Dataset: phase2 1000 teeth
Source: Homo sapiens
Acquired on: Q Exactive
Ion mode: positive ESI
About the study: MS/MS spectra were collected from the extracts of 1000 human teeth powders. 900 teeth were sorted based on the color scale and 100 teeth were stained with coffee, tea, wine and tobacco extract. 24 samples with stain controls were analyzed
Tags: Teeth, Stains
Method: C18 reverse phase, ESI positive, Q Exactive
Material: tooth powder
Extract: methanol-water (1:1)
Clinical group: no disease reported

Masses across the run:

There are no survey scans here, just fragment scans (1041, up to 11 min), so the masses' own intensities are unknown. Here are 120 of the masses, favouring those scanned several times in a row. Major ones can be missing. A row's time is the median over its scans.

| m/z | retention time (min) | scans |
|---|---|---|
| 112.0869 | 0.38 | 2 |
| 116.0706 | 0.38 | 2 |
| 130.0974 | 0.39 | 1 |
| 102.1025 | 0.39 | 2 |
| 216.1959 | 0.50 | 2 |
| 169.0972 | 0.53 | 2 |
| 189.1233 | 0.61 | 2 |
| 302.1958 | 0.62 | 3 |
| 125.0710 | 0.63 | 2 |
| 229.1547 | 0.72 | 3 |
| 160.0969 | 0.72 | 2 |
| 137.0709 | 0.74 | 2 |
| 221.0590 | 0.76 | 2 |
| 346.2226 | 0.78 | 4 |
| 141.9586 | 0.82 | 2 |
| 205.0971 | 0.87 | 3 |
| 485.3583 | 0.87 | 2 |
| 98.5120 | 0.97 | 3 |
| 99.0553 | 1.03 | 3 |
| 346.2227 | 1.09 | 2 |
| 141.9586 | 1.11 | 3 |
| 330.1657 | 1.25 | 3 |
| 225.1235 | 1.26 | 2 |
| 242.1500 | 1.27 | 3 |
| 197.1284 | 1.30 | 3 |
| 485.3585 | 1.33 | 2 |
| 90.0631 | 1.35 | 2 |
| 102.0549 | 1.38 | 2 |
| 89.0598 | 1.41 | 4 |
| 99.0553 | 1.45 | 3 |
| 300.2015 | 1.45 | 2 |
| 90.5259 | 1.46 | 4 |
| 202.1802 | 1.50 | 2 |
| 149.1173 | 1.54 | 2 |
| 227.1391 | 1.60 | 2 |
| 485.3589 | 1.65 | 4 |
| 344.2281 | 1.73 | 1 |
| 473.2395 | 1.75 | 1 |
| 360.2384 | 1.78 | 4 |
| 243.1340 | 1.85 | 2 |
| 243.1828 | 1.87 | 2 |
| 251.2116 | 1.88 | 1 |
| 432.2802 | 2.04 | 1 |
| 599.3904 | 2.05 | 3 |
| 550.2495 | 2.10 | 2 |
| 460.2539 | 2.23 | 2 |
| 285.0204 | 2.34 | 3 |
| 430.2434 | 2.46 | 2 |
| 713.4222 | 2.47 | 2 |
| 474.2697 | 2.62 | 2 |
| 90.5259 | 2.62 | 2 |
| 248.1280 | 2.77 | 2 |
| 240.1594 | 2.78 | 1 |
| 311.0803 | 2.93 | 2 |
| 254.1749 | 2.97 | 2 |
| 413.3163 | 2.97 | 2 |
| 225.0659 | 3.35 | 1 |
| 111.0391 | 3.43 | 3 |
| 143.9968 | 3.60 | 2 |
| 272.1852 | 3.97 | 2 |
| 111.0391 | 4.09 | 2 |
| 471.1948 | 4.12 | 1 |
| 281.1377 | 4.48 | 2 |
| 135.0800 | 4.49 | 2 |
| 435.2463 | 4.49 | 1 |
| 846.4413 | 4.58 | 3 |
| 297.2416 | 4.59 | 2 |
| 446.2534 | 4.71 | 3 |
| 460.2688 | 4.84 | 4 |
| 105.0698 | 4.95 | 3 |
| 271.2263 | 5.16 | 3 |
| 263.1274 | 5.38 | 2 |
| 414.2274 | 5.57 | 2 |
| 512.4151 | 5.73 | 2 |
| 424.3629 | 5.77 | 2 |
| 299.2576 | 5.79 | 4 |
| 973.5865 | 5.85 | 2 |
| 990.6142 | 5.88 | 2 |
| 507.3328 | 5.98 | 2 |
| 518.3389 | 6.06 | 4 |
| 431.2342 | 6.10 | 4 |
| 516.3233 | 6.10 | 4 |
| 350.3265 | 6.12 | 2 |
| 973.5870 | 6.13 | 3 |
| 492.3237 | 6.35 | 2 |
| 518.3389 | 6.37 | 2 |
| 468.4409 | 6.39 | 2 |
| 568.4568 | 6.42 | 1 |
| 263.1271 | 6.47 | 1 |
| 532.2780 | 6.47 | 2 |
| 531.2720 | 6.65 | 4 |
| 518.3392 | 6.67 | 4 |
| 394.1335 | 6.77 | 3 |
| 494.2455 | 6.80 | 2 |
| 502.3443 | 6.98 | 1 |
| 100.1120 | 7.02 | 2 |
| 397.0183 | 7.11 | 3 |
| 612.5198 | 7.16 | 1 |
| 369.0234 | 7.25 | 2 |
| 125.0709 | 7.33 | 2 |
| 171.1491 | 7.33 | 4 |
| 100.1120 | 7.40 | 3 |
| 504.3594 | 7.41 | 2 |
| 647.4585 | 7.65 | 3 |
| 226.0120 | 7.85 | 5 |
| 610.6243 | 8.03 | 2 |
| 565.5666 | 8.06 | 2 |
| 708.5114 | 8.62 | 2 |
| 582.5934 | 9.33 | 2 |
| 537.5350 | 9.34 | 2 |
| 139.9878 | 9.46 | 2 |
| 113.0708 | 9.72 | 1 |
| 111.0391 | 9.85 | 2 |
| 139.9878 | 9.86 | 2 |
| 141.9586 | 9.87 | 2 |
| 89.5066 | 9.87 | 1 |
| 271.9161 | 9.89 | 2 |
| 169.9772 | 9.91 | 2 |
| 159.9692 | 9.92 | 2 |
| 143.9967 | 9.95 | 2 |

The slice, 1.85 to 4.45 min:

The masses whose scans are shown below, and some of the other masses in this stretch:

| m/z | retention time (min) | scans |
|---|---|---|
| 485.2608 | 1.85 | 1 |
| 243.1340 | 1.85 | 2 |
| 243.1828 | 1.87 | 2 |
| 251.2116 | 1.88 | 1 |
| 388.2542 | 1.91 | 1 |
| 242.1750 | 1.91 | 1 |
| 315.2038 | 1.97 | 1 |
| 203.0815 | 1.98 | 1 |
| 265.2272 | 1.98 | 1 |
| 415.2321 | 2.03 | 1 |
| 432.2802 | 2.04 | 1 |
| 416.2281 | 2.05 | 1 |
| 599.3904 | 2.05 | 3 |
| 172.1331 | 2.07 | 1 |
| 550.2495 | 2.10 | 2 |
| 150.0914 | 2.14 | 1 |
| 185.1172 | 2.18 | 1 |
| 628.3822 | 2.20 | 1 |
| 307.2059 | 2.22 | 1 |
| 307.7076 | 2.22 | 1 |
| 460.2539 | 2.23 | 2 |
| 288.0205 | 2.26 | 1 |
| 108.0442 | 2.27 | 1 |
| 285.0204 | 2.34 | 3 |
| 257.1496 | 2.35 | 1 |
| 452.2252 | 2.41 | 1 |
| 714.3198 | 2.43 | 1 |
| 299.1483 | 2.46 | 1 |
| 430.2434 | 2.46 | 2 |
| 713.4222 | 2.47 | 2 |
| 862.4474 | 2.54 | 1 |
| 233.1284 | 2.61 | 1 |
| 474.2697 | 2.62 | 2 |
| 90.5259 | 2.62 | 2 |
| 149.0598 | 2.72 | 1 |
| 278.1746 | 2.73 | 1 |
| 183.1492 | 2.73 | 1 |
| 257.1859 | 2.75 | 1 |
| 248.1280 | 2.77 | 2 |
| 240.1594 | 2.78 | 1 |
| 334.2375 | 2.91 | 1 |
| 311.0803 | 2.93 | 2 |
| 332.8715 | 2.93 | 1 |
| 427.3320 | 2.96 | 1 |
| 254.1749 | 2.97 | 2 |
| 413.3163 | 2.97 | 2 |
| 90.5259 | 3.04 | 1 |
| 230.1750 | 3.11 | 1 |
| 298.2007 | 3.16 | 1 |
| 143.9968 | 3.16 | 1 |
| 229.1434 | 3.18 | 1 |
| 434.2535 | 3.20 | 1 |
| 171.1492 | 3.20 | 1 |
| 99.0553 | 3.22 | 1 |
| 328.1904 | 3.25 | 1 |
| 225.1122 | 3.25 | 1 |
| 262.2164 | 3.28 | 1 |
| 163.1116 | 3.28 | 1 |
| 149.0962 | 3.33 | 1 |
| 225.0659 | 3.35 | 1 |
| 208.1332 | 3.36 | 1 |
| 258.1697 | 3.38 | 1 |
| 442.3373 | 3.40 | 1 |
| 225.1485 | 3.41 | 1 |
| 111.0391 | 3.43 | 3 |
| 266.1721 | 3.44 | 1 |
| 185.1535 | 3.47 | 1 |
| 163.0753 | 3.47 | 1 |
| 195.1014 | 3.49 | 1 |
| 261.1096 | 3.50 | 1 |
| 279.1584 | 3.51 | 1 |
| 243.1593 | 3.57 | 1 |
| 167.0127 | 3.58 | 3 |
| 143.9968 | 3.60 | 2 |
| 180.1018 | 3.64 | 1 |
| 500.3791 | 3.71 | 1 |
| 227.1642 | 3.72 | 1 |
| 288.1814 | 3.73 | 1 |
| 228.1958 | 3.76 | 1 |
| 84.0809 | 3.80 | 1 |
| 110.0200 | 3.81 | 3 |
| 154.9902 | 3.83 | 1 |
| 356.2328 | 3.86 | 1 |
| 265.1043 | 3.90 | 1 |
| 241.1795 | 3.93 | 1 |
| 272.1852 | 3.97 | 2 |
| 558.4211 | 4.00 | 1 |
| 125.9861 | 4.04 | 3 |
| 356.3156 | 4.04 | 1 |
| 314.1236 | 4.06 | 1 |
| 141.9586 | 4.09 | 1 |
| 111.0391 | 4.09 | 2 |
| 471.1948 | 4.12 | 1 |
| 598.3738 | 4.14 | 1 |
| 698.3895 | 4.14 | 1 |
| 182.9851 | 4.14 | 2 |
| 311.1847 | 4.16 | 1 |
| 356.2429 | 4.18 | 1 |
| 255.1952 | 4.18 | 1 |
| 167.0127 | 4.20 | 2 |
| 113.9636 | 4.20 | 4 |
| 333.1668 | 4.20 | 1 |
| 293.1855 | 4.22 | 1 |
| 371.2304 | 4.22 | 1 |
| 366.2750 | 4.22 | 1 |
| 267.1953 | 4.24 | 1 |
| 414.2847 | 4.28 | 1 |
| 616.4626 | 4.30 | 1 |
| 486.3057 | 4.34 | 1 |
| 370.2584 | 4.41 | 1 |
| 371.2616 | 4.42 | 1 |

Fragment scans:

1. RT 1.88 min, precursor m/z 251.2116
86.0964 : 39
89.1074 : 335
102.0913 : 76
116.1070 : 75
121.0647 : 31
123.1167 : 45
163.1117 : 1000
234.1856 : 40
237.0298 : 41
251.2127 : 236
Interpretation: Ion C15H27N2O+, likely [M+H]+ of C15H26N2O; structure open.
Peak formulas, by exact mass: 89.1074 C4H13N2+; 102.0913 C5H12NO+; 116.1070 C6H14NO+; 123.1167 C9H15+; 163.1117 C11H15O+; 251.2127 precursor

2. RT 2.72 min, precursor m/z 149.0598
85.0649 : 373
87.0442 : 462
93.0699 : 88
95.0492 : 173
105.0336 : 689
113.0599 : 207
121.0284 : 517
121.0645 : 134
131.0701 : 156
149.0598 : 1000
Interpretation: Tentative composition C9H9O2+.
Peak formulas, by exact mass: 93.0699 C7H9+; 95.0492 C6H7O+; 105.0336 C7H5O+; 121.0284 C7H5O2+; 121.0645 C8H9O+; 149.0598 precursor

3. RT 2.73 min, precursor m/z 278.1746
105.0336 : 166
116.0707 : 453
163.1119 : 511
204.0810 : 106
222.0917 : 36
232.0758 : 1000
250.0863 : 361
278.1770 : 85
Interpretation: Tentative composition C16H24NO3+. Some main peaks are unassigned, so the spectrum may be mixed.

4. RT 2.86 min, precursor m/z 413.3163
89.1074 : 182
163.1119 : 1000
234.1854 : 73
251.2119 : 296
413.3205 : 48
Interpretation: Ion C26H41N2O2+, likely [M+H]+ of C26H40N2O2; structure open. Likely class: Benzene and substituted derivatives.
Peak formulas, by exact mass: 89.1074 C4H13N2+; 163.1119 C11H15O+; 234.1854 C15H24NO+; 251.2119 C15H27N2O+; 413.3205 precursor

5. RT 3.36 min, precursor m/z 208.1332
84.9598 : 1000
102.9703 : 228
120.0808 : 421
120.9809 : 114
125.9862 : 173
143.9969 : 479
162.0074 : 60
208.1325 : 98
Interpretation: Tentative composition C12H18NO2+. Some main peaks are unassigned, so the spectrum may be mixed.

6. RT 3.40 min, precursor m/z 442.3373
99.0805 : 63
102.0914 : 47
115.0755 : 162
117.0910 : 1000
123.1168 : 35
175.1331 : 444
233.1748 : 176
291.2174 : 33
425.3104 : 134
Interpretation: [M+NH4]+ of C21H44O8, probably PPG (7), CC(O)COC(C)COC(C)COC(C)COC(C)COC(C)COC(C)CO.
Candidates for C21H44O8 [M+NH4]+, with the chance of each: PPG (7), CC(O)COC(C)COC(C)COC(C)COC(C)COC(C)COC(C)CO: 0.76; CC(O)COCC(C)OCC(C)OCC(C)OCC(C)OCC(C)OCC(C)O: 0.04; something else: 0.20
Peak formulas, by exact mass: 99.0805 C6H11O+; 115.0755 C6H11O2+; 117.0910 C6H13O2+; 175.1331 C9H19O3+; 233.1748 C12H25O4+; 425.3104 C21H45O8+

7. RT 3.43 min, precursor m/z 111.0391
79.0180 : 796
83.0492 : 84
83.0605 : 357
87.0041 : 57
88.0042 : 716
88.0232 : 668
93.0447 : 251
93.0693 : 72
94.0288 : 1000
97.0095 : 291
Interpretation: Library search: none. No confident formula.

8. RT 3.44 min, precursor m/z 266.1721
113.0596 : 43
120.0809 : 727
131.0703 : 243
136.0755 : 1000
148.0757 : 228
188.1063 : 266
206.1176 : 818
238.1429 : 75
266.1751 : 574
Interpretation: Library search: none. No confident formula. By mass alone: 131.0703 C6H11O3+.

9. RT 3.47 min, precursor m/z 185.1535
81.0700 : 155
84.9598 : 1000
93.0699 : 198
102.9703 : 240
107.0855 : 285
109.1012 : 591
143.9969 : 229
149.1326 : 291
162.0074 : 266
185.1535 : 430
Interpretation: Ion C11H21O2+, likely [M+H]+ of C11H20O2; structure open.

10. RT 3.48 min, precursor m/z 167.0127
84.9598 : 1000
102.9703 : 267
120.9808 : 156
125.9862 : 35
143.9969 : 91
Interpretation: Reads as inorganic or metal-containing ion.

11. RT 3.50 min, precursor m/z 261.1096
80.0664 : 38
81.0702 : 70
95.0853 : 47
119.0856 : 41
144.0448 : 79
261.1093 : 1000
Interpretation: Tentative composition C13H18NaO4+.
Candidates for C13H18O4 [M+Na]+, with the chance of each: 3-acetyloxyadamantane-1-carboxylic acid, CC(=O)OC12CC3CC(C1)CC(C(=O)O)(C3)C2: 0.26; something else: 0.74
Peak formulas, by exact mass: 81.0702 C6H9+; 95.0853 C7H11+; 119.0856 C9H11+; 261.1093 precursor

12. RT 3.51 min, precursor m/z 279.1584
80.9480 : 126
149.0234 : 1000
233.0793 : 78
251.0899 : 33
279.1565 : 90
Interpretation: [M+H]+ of C16H22O4; a weak lead is Dibutyl phthalate, CCCCOC(=O)c1ccccc1C(=O)OCCCC or something close to it. Likely class: Benzene and substituted derivatives.
Peak formulas, by exact mass: 149.0234 C8H5O3+; 279.1565 precursor

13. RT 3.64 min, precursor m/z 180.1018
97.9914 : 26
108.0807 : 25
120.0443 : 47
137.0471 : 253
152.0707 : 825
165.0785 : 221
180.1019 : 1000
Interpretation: Tentatively ethyl 4-(methylamino)benzoate, CCOC(=O)c1ccc(NC)cc1 (C10H13NO2, [M+H]+).
Candidates for C10H13NO2 [M+H]+, with the chance of each: ethyl 4-(methylamino)benzoate, CCOC(=O)c1ccc(NC)cc1: 0.54; something else: 0.46
Peak formulas, by exact mass: 120.0443 C7H6NO+; 137.0471 C7H7NO2+•; 152.0707 C8H10NO2+; 165.0785 C9H11NO2+•; 180.1019 precursor

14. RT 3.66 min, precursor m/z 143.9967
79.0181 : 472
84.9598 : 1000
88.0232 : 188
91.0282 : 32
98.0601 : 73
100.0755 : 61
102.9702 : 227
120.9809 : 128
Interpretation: Probably not a sample metabolite as such: calcium adduct ion, CaC3H6NO3+.

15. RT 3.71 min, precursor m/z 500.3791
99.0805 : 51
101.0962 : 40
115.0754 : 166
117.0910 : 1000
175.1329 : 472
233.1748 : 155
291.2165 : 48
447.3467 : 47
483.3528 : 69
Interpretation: [M+NH4]+ of C24H50O9, probably PPG (8), CC(O)COC(C)COC(C)COC(C)COC(C)COC(C)COC(C)COC(C)CO.
Candidates for C24H50O9 [M+NH4]+, with the chance of each: PPG (8), CC(O)COC(C)COC(C)COC(C)COC(C)COC(C)COC(C)COC(C)CO: 0.77; OCCCOCCCOCCCOCCCOCCCOCCCOCCCOCCCO: 0.05; CC(O)COC(C)COC(C)COC(C)COCC(C)OCC(C)OCC(C)OCC(C)O: 0.04; something else: 0.14
Peak formulas, by exact mass: 99.0805 C6H11O+; 115.0754 C6H11O2+; 117.0910 C6H13O2+; 175.1329 C9H19O3+; 233.1748 C12H25O4+; 483.3528 C24H51O9+

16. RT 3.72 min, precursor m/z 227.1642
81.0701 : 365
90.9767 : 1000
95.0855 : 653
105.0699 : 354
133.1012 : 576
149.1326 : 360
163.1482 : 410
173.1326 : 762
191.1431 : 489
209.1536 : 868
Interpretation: Ion C13H23O3+, likely [M+H]+ of C13H22O3; structure open.
Candidates for C13H22O3 [M+H]+, with the chance of each: tridecane-2,7,12-trione, CC(=O)CCCCC(=O)CCCCC(C)=O: 0.21; something else: 0.79
Peak formulas, by exact mass: 81.0701 C6H9+; 95.0855 C7H11+; 105.0699 C8H9+; 133.1012 C10H13+; 149.1326 C11H17+; 163.1482 C12H19+; 173.1326 C13H17+; 191.1431 C13H19O+; 209.1536 C13H21O2+

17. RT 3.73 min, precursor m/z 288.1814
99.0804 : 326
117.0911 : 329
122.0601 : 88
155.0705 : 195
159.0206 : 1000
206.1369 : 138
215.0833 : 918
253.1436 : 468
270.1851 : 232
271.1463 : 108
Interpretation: Tentative composition C14H26NO5+. A better scan would help confirm this. Some main peaks are unassigned, so the spectrum may be mixed.

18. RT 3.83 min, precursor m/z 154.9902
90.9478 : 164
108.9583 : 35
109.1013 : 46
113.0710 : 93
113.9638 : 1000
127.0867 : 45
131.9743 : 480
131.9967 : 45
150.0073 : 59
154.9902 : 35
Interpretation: Reads as inorganic or metal-containing ion.

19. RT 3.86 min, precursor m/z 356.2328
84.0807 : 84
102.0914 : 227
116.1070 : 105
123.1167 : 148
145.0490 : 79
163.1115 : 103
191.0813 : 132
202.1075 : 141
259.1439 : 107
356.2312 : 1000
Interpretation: Tentative composition C21H30N3O2+.
Peak formulas, by exact mass: 84.0807 C5H10N+; 102.0914 C5H12NO+; 116.1070 C6H14NO+; 123.1167 C9H15+; 163.1115 C11H15O+; 191.0813 C10H11N2O2+; 259.1439 C15H19N2O2+; 356.2312 precursor

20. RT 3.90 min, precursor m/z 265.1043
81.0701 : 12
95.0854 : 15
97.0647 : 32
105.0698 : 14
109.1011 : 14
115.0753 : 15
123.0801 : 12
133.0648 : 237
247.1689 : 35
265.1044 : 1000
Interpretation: Tentative composition C12H18NaO5+. This ion alone may not settle the call.
Peak formulas, by exact mass: 81.0701 C6H9+; 95.0854 C7H11+; 97.0647 C6H9O+; 105.0698 C8H9+; 109.1011 C8H13+; 115.0753 C6H11O2+; 123.0801 C8H11O+; 133.0648 C9H9O+; 265.1044 precursor

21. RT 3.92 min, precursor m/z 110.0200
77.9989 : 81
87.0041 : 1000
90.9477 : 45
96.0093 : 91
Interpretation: Reads as inorganic or metal-containing ion.

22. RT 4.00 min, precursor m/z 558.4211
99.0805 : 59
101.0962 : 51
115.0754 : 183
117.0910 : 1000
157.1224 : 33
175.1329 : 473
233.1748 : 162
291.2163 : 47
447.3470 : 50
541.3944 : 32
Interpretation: Tentatively PPG (9), CC(O)COC(C)COC(C)COC(C)COC(C)COC(C)COC(C)COC(C)COC(C)CO (C27H56O10, [M+NH4]+).
Candidates for C27H56O10 [M+NH4]+, with the chance of each: PPG (9), CC(O)COC(C)COC(C)COC(C)COC(C)COC(C)COC(C)COC(C)COC(C)CO: 0.67; something else: 0.33
Peak formulas, by exact mass: 99.0805 C6H11O+; 101.0962 C6H13O+; 115.0754 C6H11O2+; 117.0910 C6H13O2+; 175.1329 C9H19O3+; 233.1748 C12H25O4+; 291.2163 C15H31O5+

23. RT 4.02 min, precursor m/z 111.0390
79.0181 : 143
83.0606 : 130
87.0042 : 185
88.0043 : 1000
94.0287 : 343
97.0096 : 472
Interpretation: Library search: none. No confident formula.

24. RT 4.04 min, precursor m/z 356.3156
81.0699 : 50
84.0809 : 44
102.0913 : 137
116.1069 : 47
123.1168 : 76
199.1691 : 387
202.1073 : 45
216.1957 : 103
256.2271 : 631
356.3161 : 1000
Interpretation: Ion C21H42NO3+, likely [M+H]+ of C21H41NO3; structure open.
Candidates for C21H41NO3 [M+H]+, with the chance of each: CCCCCCCCCC(=O)OCCN1C(C)(C)CC(O)CC1(C)C (in silico): 0.14; CC1CC(OCC(O)CN2C(C)(C)CC(O)CC2(C)C)CC(C)(C)C1: 0.05; something else: 0.81
Peak formulas, by exact mass: 81.0699 C6H9+; 84.0809 C5H10N+; 102.0913 C5H12NO+; 116.1069 C6H14NO+; 123.1168 C9H15+; 199.1691 C12H23O2+; 216.1957 C12H26NO2+; 256.2271 C15H30NO2+; 356.3161 precursor

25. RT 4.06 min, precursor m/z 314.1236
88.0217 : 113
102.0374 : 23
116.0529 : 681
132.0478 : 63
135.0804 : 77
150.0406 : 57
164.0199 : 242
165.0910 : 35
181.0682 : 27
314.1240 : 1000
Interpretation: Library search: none. Tentative formulas, best first: C15H24NO2S2+ 0.76. The first would be C15H23NO2S2 as [M+H]+. If C15H24NO2S2+: assigned ions: 165.0910 C10H13O2+, 164.0199 C5H10NOS2+, 150.0406 C5H12NS2+, 135.0804 C9H11O+, 132.0478 C5H10NOS+, 116.0529 C5H10NS+, 88.0217 C3H6NS+.

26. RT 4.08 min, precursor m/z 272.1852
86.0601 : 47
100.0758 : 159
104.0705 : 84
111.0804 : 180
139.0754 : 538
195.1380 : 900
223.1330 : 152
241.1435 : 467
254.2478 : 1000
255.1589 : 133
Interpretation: Ion C14H26NO4+, likely [M+NH4]+ of C14H22O4; structure open.
Peak formulas, by exact mass: 111.0804 C7H11O+; 139.0754 C8H11O2+; 195.1380 C12H19O2+; 223.1330 C13H19O3+; 241.1435 C13H21O4+; 255.1589 C14H23O4+

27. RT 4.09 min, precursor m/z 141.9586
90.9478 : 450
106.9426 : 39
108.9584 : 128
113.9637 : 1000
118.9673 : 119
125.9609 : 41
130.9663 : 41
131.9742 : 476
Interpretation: Reads as inorganic or metal-containing ion.

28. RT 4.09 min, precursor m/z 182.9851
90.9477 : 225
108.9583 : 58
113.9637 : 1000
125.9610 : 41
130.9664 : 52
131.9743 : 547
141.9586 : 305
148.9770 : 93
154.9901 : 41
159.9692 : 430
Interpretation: Probably not a sample metabolite as such: iron adduct ion, FeC5H7N2O2+.

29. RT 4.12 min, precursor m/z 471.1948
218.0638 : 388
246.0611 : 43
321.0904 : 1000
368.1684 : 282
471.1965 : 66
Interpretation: Ion C25H31N2O5S+, likely [M+H]+ of C25H30N2O5S; structure open.
Peak formulas, by exact mass: 218.0638 C12H12NOS+; 321.0904 C15H17N2O4S+; 368.1684 C22H26NO2S+; 471.1965 precursor

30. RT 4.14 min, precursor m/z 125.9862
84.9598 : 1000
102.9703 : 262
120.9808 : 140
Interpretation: Probably not a sample metabolite as such: calcium adduct ion, CaC3H4NO2+.

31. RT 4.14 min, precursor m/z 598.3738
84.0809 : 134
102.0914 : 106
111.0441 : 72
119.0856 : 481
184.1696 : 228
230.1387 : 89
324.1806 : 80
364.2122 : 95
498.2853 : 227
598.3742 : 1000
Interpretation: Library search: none. Tentative formulas, best first: C35H52NO7+ 0.71. If C35H52NO7+: fragments: 498.2853 C29H40NO6+, 364.2122 C20H30NO5+, 324.1806 C17H26NO5+, 230.1387 C11H20NO4+, 184.1696 C11H22NO+, 119.0856 C9H11+, 111.0441 C6H7O2+, 102.0914 C5H12NO+, 84.0809 C5H10N+.

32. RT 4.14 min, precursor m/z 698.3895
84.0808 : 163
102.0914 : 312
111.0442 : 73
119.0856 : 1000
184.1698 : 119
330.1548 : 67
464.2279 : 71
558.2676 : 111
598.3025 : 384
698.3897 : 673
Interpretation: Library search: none. Tentative formulas, best first: C39H56NO10+ 0.53. If C39H56NO10+: assigned ions: 598.3025 C33H44NO9+, 558.2676 C30H40NO9+, 464.2279 C24H34NO8+, 330.1548 C15H24NO7+, 184.1698 C11H22NO+, 119.0856 C9H11+, 111.0442 C6H7O2+, 102.0914 C5H12NO+, 84.0808 C5H10N+.

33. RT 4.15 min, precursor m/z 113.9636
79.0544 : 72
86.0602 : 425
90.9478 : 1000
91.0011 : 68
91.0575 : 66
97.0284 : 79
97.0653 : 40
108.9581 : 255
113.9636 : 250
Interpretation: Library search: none. No confident formula.

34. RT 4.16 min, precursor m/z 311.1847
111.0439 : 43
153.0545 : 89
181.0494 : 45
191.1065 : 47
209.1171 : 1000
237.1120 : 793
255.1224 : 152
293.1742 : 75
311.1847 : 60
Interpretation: Tentative composition C17H27O5+.
Peak formulas, by exact mass: 111.0439 C6H7O2+; 153.0545 C8H9O3+; 181.0494 C9H9O4+; 191.1065 C12H15O2+; 209.1171 C12H17O3+; 237.1120 C13H17O4+; 255.1224 C13H19O5+; 293.1742 C17H25O4+; 311.1847 precursor

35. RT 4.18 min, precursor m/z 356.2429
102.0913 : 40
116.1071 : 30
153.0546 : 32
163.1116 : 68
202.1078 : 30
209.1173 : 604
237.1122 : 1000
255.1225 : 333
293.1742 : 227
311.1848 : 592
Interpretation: Ion C19H34NO5+, likely [M+NH4]+ of C19H30O5; structure open.
Peak formulas, by exact mass: 163.1116 C11H15O+; 209.1173 C12H17O3+; 255.1225 C13H19O5+; 293.1742 C17H25O4+; 311.1848 C17H27O5+

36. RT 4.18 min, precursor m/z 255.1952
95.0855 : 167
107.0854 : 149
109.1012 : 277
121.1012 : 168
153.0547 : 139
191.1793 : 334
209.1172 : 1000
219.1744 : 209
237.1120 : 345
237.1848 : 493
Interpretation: Ion formula C15H27O3+; adduct and structure open.
Peak formulas, by exact mass: 95.0855 C7H11+; 107.0854 C8H11+; 109.1012 C8H13+; 121.1012 C9H13+; 191.1793 C14H23+; 219.1744 C15H23O+; 237.1848 C15H25O2+

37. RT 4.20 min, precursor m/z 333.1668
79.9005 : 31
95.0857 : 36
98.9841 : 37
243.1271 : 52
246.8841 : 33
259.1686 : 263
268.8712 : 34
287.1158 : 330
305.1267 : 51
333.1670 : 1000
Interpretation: Tentative composition C17H26NaO5+. A better scan would help confirm this.

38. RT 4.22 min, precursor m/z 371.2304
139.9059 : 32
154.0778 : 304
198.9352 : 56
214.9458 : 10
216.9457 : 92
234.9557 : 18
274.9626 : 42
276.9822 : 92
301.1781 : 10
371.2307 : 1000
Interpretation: Tentative composition C20H32N2NaO3+. This ion alone may not settle the call.

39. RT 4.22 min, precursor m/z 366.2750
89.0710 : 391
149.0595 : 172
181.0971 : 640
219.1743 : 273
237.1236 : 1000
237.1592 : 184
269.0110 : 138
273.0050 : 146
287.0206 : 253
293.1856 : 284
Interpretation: [M+NH4]+ of C20H32N2O3, probably CCC(=O)NNC(=O)CCc1cc(C(C)(C)C)c(O)c(C(C)(C)C)c1.
Candidates for C20H32N2O3 [M+NH4]+, with the chance of each: CCC(=O)NNC(=O)CCc1cc(C(C)(C)C)c(O)c(C(C)(C)C)c1: 0.74; something else: 0.26
Peak formulas, by exact mass: 89.0710 C3H9N2O+; 149.0595 C9H9O2+; 181.0971 C9H13N2O2+; 219.1743 C15H23O+ (*Cc1cc(C(C)(C)C)c(O)c(C(C)(C)C)c1); 237.1236 C12H17N2O3+; 237.1592 C13H21N2O2+; 293.1856 C16H25N2O3+ (*c1cc(CCC(=O)NNC(=O)CC)cc(C(C)(C)C)c1O)

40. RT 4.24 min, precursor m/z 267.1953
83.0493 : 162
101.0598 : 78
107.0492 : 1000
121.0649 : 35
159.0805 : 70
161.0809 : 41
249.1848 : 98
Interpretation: Ion formula C16H27O3+; adduct and structure open.
Peak formulas, by exact mass: 83.0493 C5H7O+; 101.0598 C5H9O2+; 107.0492 C7H7O+; 249.1848 C16H25O2+

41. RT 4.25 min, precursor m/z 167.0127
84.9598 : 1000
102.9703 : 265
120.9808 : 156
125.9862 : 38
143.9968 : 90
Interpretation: Reads as inorganic or metal-containing ion.

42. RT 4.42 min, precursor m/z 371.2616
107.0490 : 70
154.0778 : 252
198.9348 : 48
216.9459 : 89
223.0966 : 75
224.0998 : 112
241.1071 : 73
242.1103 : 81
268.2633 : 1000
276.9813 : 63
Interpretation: Ion formula C20H36NO5+; adduct and structure open. What was isolated is the M+1 isotope of that ion.

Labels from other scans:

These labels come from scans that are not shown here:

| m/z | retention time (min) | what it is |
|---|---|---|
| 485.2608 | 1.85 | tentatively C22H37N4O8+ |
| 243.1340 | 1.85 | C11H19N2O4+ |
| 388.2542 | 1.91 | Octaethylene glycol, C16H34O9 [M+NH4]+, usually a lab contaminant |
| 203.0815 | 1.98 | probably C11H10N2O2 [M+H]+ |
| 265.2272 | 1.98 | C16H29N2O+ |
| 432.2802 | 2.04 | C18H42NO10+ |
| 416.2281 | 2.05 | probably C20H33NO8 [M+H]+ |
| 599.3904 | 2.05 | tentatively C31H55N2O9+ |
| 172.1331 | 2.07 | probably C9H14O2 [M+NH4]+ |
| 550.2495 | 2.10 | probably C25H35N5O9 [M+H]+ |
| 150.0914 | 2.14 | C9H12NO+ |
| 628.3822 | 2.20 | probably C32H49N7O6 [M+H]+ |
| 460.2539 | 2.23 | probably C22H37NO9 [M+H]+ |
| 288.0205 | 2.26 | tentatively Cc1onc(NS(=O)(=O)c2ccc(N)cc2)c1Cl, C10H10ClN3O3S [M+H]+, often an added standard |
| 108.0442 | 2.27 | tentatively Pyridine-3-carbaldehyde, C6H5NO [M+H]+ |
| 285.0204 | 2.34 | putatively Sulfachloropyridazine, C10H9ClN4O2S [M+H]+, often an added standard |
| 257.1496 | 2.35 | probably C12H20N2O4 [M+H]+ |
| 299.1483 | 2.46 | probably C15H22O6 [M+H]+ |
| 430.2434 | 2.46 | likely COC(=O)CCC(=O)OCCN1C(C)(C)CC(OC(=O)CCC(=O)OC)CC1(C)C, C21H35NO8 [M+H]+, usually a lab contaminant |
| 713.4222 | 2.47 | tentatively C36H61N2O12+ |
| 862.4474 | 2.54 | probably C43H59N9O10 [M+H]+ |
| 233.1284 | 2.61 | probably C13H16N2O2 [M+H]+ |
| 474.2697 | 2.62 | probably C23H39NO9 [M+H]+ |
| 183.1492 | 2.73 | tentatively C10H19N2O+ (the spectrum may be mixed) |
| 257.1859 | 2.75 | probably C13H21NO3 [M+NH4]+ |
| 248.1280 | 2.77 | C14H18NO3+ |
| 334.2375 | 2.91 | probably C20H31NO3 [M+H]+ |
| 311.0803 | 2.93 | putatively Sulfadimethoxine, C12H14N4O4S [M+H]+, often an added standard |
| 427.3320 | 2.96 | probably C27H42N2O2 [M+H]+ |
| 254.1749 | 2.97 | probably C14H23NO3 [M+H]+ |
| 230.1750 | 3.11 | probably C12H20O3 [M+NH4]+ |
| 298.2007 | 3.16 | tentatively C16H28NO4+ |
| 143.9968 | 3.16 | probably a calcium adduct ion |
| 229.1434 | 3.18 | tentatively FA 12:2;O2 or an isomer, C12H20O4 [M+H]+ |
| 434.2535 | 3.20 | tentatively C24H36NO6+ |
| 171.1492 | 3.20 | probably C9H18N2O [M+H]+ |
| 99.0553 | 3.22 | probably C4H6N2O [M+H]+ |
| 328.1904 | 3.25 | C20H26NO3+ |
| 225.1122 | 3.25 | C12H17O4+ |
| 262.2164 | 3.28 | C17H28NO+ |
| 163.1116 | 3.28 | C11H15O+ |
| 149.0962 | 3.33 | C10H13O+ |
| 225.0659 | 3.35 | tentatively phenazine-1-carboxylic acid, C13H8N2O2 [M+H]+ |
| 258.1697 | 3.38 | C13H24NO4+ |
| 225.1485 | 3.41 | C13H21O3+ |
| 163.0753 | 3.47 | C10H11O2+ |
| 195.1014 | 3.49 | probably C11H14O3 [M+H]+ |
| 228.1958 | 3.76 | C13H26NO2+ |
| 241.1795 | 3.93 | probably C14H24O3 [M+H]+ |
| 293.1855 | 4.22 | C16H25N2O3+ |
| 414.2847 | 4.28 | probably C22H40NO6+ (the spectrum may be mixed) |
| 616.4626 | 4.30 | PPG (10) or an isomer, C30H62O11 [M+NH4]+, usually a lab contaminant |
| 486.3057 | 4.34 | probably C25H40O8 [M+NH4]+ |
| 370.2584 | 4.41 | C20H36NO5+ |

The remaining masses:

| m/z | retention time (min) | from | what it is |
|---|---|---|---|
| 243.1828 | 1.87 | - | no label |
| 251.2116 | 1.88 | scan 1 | probably C15H26N2O [M+H]+ |
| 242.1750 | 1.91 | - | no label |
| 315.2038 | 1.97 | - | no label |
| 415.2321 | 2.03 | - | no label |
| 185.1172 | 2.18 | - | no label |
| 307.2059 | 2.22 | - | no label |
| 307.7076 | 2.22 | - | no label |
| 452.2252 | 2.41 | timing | probably [M+Na]+ of the molecule that gives 430.2434 (C21H35NO8), usually a lab contaminant |
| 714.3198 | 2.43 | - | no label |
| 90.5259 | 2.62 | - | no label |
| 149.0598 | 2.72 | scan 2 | tentatively C9H9O2+ |
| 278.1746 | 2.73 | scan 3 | tentatively C16H24NO3+ (the spectrum may be mixed) |
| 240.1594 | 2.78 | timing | probably [M+H]+ of the molecule that gives 257.1859 (C13H21NO3) |
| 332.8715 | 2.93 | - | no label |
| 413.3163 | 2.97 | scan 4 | probably C26H40N2O2 [M+H]+ |
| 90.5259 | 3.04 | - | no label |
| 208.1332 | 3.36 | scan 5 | tentatively C12H18NO2+ (the spectrum may be mixed) |
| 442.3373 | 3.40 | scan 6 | likely PPG (7), C21H44O8 [M+NH4]+, usually a lab contaminant |
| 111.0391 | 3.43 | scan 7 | no label |
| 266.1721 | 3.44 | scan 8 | no label |
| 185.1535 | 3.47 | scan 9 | probably C11H20O2 [M+H]+ |
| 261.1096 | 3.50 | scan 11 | tentatively C13H18NaO4+ |
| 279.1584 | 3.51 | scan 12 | tentatively Dibutyl phthalate or an isomer, C16H22O4 [M+H]+, usually a lab contaminant |
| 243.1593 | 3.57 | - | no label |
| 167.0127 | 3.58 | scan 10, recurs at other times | probably an inorganic or metal-containing ion (perhaps background, or a peak's tail) |
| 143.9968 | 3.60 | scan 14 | probably a calcium adduct ion |
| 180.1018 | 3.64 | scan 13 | tentatively ethyl 4-(methylamino)benzoate, C10H13NO2 [M+H]+ |
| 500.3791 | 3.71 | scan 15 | likely PPG (8), C24H50O9 [M+NH4]+, usually a lab contaminant |
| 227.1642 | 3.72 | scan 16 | probably C13H22O3 [M+H]+ |
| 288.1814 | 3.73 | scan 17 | tentatively C14H26NO5+ (the spectrum may be mixed) |
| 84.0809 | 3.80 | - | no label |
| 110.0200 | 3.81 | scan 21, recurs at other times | probably an inorganic or metal-containing ion (perhaps background, or a peak's tail) |
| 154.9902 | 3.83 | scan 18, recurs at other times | probably an inorganic or metal-containing ion (perhaps background, or a peak's tail) |
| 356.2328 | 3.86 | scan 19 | tentatively C21H30N3O2+ |
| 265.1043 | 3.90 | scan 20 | tentatively C12H18NaO5+ |
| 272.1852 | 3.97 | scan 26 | probably C14H22O4 [M+NH4]+ |
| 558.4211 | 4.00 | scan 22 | tentatively PPG (9), C27H56O10 [M+NH4]+, usually a lab contaminant |
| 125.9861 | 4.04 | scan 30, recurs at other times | probably a calcium adduct ion (perhaps background, or a peak's tail) |
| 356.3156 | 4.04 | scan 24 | probably C21H41NO3 [M+H]+ |
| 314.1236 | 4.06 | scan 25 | no label |
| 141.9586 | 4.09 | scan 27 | probably an inorganic or metal-containing ion |
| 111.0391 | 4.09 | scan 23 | no label |
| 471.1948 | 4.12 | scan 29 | probably C25H30N2O5S [M+H]+ |
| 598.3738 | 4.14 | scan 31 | no label |
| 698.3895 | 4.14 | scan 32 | no label |
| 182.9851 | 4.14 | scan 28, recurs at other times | probably an iron adduct ion (perhaps background, or a peak's tail) |
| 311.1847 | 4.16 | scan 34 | tentatively C17H27O5+ |
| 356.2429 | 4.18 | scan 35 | probably C19H30O5 [M+NH4]+ |
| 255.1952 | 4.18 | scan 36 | C15H27O3+ |
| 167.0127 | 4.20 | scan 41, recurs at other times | probably an inorganic or metal-containing ion (perhaps background, or a peak's tail) |
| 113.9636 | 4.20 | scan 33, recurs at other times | no label (perhaps background, or a peak's tail) |
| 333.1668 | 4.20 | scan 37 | tentatively C17H26NaO5+ |
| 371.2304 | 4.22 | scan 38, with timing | probably [M+Na]+ of the molecule that gives 366.2750 (C20H32N2O3) |
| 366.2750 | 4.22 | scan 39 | likely CCC(=O)NNC(=O)CCc1cc(C(C)(C)C)c(O)c(C(C)(C)C)c1, C20H32N2O3 [M+NH4]+ |
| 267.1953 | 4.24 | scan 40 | C16H27O3+ |
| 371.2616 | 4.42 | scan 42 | perhaps an isotope peak of C20H36NO5+ |

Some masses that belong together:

- At 2.46 min, 2 masses probably come from one molecule, likely COC(=O)CCC(=O)OCCN1C(C)(C)CC(OC(=O)CCC(=O)OC)CC1(C)C (C21H35NO8), usually a lab contaminant: 430.2434 [M+H]+ and 452.2252 [M+Na]+.
- At 2.75 min, 2 masses probably come from one molecule, C13H21NO3: 257.1859 [M+NH4]+ and 240.1594 [M+H]+.
- At 4.22 min, 2 masses probably come from one molecule, likely CCC(=O)NNC(=O)CCc1cc(C(C)(C)C)c(O)c(C(C)(C)C)c1 (C20H32N2O3): 366.2750 [M+NH4]+ and 371.2304 [M+Na]+.